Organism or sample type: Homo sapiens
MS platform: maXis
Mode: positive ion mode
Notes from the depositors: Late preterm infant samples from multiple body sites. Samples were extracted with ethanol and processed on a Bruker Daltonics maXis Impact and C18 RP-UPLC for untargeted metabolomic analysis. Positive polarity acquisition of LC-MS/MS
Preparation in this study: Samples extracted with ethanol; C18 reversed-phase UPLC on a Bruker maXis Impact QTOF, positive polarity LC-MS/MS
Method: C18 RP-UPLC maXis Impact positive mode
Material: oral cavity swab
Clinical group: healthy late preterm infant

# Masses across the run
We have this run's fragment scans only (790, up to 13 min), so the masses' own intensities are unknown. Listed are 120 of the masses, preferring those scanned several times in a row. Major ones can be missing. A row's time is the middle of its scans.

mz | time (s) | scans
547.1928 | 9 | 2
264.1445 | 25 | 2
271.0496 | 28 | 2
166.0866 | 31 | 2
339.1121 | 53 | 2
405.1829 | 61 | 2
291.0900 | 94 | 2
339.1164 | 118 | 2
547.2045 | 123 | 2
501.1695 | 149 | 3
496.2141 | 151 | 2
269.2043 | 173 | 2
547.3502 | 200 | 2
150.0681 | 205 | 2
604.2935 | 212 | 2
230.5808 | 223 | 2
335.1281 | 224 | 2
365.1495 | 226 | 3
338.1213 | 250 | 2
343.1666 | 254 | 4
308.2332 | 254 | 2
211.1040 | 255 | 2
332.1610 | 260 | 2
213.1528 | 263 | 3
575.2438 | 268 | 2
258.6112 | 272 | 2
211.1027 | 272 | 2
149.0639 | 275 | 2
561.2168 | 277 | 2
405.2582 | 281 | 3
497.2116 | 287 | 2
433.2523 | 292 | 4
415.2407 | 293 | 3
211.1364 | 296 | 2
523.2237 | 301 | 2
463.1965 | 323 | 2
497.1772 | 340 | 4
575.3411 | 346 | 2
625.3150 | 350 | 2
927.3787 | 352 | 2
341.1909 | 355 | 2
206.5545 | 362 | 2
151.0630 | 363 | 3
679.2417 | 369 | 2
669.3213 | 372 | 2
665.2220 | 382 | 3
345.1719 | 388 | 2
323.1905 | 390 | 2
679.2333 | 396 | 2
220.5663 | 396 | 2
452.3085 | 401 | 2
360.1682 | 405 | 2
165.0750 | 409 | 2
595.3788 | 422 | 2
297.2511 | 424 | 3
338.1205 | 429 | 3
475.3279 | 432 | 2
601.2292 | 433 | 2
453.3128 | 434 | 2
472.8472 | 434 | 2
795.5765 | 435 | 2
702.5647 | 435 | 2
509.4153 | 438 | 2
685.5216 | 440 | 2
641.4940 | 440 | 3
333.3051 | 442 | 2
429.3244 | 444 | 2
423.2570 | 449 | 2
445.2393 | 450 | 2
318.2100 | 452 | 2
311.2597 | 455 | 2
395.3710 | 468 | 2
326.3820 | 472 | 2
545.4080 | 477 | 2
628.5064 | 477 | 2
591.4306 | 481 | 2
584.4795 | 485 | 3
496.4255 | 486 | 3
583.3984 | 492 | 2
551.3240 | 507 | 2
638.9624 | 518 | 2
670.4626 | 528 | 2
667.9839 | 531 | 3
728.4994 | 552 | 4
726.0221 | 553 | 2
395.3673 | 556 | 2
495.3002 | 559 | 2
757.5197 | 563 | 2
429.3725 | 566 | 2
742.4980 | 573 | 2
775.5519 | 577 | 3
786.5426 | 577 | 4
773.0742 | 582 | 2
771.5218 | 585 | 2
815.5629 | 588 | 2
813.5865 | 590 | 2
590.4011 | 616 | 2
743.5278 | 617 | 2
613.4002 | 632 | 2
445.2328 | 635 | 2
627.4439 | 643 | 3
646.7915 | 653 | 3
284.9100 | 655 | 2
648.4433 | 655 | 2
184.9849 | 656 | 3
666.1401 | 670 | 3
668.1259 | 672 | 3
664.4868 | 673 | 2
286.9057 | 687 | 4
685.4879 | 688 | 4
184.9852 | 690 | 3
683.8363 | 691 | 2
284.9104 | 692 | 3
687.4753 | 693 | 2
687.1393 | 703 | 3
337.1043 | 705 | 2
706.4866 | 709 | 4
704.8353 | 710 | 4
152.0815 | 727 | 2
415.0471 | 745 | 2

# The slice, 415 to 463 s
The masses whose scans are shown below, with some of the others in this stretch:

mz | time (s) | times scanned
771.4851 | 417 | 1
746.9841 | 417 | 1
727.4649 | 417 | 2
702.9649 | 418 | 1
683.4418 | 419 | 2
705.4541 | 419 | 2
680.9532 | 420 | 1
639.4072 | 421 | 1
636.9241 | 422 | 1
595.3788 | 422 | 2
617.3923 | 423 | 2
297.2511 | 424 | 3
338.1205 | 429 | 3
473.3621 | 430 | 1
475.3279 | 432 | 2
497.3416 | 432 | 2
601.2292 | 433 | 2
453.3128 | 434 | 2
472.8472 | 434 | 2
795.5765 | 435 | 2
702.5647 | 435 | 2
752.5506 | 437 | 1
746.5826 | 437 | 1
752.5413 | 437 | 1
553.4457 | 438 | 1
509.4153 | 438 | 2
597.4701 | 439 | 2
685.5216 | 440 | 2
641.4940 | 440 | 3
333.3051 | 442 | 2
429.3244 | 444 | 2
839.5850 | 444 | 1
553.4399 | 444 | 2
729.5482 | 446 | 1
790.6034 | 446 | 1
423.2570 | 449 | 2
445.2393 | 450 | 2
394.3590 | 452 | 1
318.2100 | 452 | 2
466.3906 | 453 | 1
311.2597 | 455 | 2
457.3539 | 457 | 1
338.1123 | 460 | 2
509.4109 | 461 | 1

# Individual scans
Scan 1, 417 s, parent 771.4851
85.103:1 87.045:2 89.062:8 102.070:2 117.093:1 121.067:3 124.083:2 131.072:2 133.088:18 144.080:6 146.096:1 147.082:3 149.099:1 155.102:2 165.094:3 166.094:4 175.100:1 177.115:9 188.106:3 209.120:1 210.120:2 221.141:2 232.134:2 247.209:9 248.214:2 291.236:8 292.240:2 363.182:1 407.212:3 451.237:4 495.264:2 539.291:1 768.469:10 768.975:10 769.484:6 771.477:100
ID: By mass alone: 89.062 C4H9O2+, 87.045 C4H7O2+, 85.103 C6H13+. Commonly read as 89.062 (polyethylene glycol unit), though other structures fit.

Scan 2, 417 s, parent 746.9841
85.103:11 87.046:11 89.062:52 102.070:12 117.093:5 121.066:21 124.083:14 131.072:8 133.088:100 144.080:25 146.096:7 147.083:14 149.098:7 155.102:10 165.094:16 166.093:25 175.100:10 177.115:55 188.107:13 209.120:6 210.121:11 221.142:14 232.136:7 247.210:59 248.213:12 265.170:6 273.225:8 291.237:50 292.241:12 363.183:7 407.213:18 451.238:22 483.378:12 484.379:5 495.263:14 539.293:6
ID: By mass alone: 117.093 C6H13O2+, 89.062 C4H9O2+, 87.046 C4H7O2+, 85.103 C6H13+. Commonly read as 89.062 (polyethylene glycol unit), though other structures fit.

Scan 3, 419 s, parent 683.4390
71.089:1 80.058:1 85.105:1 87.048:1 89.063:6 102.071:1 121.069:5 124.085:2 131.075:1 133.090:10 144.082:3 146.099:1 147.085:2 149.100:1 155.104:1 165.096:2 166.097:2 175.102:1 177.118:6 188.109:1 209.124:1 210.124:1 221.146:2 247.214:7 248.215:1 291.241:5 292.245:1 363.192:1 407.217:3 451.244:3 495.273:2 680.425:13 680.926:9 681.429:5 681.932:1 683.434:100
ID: Ion formula probably C35H64NaO11+. A better scan would help confirm this.

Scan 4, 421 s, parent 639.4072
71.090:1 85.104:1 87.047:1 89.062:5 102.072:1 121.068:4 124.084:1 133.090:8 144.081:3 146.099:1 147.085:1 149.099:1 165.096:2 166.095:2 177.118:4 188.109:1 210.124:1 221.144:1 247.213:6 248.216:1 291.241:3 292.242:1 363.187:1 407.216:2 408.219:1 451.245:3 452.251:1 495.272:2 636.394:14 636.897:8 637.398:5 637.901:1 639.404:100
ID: Ion formula probably C33H60NaO10+. A better scan would help confirm this.

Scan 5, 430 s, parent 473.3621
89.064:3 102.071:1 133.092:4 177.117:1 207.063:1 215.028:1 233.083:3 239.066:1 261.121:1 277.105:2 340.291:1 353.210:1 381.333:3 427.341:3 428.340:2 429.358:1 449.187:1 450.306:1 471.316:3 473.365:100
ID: C30H49O4+; most likely C30H48O4 as [M+H]+. No structure assigned.

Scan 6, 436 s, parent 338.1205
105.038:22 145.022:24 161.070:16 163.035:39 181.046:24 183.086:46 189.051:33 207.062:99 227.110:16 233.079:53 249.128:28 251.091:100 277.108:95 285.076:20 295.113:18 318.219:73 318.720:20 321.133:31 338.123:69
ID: Losses from the precursor: HNCO to 295.113. Formula candidates: C12H24N3O4S2+, score 0.09.

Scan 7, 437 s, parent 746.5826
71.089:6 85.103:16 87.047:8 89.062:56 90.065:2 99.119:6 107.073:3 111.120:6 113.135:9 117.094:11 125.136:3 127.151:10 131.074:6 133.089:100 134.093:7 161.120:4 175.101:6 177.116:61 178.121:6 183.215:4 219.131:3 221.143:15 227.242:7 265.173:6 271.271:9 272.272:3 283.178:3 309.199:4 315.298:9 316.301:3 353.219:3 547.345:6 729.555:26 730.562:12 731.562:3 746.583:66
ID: Losses from the precursor: NH3 to 729.555. By mass alone: 99.119 C7H15+.

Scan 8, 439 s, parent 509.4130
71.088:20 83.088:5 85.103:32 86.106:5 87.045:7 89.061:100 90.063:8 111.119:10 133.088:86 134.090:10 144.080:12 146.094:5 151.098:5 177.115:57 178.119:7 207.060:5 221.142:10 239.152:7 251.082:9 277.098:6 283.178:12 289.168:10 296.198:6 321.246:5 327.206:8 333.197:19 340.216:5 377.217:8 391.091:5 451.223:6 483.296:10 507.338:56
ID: Ion formula probably C27H57O8+. (p = 0.52).
Structure candidates for C27H56O8 [M+H]+, most likely first:
  0.21 CCCCCCCCCCCCCOCCOCCOCCOCCOCCOCCOCCO
  0.04 CC(C)CCCCCCCCCCOCCOCCOCCOCCOCCOCCOCCO
  0.75 other
Annotated peaks:
  71.088: C5H11+
  85.103: C6H13+
  87.045: C4H7O2+
  111.119: C8H15+
  151.098: C6H15O4+
  239.152: C10H23O6+
  283.178: C12H27O7+
  327.206: C14H31O8+

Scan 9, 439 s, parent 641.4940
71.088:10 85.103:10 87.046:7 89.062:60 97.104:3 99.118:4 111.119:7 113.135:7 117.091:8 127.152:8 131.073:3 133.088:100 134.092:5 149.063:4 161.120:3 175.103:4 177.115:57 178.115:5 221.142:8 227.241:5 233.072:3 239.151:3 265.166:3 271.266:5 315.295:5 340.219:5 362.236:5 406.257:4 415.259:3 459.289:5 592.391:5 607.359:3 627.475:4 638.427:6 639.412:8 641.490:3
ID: By mass alone: 113.135 C8H17+, 111.119 C8H15+, 87.046 C4H7O2+, 85.103 C6H13+.

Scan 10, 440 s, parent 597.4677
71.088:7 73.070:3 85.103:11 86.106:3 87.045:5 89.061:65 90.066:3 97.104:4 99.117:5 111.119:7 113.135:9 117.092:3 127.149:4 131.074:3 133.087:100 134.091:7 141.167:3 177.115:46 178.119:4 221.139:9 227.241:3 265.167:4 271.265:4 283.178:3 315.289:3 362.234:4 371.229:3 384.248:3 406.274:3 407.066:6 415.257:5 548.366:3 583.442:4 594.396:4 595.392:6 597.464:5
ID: By mass alone: 113.135 C8H17+, 89.061 C4H9O2+, 87.045 C4H7O2+, 85.103 C6H13+. Commonly read as 89.061 (polyethylene glycol unit), though other structures fit.

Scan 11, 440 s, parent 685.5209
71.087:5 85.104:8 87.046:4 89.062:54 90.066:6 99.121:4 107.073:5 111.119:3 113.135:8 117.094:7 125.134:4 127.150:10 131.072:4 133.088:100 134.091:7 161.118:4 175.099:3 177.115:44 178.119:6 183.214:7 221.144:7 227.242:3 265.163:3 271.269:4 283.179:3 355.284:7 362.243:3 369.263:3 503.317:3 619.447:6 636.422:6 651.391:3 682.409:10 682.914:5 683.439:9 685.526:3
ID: By mass alone: 127.150 C9H19+, 89.062 C4H9O2+. Commonly read as 89.062 (polyethylene glycol unit), though other structures fit.

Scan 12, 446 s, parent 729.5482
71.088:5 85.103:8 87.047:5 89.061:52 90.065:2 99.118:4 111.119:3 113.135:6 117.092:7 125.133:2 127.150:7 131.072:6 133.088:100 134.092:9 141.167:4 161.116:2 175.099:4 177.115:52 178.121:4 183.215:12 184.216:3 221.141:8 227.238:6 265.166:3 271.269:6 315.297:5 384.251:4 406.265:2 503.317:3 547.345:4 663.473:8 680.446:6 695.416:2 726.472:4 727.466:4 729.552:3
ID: By mass alone: 127.150 C9H19+, 113.135 C8H17+, 89.061 C4H9O2+, 85.103 C6H13+. Commonly read as 89.061 (polyethylene glycol unit), though other structures fit.

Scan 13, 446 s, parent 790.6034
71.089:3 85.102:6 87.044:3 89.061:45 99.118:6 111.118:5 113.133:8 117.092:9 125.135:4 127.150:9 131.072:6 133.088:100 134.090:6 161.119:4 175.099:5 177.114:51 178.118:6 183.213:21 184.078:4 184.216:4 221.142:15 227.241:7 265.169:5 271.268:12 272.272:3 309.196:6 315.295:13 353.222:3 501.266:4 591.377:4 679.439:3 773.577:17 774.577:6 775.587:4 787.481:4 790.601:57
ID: Losses from the precursor: NH3 to 773.577. By mass alone: 127.150 C9H19+, 113.133 C8H17+, 99.118 C7H15+, 89.061 C4H9O2+, 85.102 C6H13+. Commonly read as 89.061 (polyethylene glycol unit), though other structures fit.

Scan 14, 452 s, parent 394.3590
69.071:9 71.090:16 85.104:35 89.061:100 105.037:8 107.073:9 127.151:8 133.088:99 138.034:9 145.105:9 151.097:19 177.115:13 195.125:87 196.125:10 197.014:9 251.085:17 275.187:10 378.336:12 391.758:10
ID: By mass alone: 89.061 C4H9O2+, 69.071 C5H9+. Commonly read as 89.061 (polyethylene glycol unit), though other structures fit.

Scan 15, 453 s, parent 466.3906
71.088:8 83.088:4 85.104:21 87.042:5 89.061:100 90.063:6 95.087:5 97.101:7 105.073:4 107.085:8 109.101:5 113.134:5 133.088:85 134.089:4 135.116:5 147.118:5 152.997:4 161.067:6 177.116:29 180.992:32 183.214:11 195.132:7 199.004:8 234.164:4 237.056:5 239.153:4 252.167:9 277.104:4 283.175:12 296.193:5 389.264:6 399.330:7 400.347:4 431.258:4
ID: By mass alone: 97.101 C7H13+, 89.061 C4H9O2+. Commonly read as 89.061 (polyethylene glycol unit), though other structures fit.

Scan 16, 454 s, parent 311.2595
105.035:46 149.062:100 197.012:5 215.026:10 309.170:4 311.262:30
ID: Formula candidates: C19H35O3+, score 0.58.

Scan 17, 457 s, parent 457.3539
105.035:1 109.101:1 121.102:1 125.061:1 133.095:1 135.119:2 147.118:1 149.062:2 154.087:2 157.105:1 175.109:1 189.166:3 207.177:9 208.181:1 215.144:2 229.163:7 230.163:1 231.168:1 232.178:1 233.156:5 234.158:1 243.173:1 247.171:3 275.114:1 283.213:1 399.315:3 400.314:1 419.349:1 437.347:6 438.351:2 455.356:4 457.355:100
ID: Ion formula probably C24H50NaO6+. This ion alone may not settle the call.

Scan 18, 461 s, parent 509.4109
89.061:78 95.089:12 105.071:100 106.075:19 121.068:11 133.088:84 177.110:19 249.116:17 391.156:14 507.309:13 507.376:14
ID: C27H57O8+; most likely C27H56O8 as [M+H]+. No structure assigned. A better scan would help confirm this. (p = 0.79).
Structure candidates for C27H56O8 [M+H]+, most likely first:
  0.09 CCCCCCCCCCCCCOCCOCCOCCOCCOCCOCCOCCO
  0.07 CC(C)CCCCCCCCCCOCCOCCOCCOCCOCCOCCOCCO
  0.84 other
Annotated peaks:
  105.071: C8H9+

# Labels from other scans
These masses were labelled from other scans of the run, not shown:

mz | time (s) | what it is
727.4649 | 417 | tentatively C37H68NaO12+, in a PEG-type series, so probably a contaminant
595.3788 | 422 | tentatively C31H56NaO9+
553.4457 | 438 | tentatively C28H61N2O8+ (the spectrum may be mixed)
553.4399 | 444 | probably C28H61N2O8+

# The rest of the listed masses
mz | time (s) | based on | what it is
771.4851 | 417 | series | likely a PEG-type polymer or detergent, one of a series with steps of C2H4O
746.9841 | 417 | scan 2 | unknown
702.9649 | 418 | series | likely a PEG-type polymer or detergent, one of a series with steps of C2H4O
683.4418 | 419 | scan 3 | tentatively C35H64NaO11+, in a PEG-type series, so probably a contaminant
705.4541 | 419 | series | likely a PEG-type polymer or detergent, one of a series with steps of C2H4O
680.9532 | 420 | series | likely a PEG-type polymer or detergent, one of a series with steps of C2H4O
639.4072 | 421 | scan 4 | tentatively C33H60NaO10+
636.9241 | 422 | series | likely a PEG-type polymer or detergent, one of a series with steps of C2H4O
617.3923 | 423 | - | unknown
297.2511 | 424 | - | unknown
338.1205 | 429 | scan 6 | unknown
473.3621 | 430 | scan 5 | probably C30H48O4 [M+H]+
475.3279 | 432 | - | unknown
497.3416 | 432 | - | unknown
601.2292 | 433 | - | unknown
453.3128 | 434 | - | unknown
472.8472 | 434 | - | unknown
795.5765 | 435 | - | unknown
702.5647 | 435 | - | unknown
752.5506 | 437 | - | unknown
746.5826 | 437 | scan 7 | unknown
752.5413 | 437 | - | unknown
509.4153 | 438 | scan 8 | tentatively C27H57O8+, in a PEG-type series, so probably a contaminant
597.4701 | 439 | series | likely a PEG-type polymer or detergent, one of a series with steps of C2H4O
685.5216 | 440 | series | likely a PEG-type polymer or detergent, one of a series with steps of C2H4O
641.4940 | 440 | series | likely a PEG-type polymer or detergent, one of a series with steps of C2H4O
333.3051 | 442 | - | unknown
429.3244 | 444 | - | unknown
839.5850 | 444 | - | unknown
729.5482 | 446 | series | likely a PEG-type polymer or detergent, one of a series with steps of C2H4O
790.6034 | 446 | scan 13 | unknown
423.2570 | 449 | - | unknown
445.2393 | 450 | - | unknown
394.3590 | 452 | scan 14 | unknown
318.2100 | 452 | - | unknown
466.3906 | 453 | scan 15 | unknown
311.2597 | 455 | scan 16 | unknown
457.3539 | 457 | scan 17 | tentatively C24H50NaO6+
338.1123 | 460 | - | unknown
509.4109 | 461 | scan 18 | probably C27H56O8 [M+H]+, in a PEG-type series, so probably a contaminant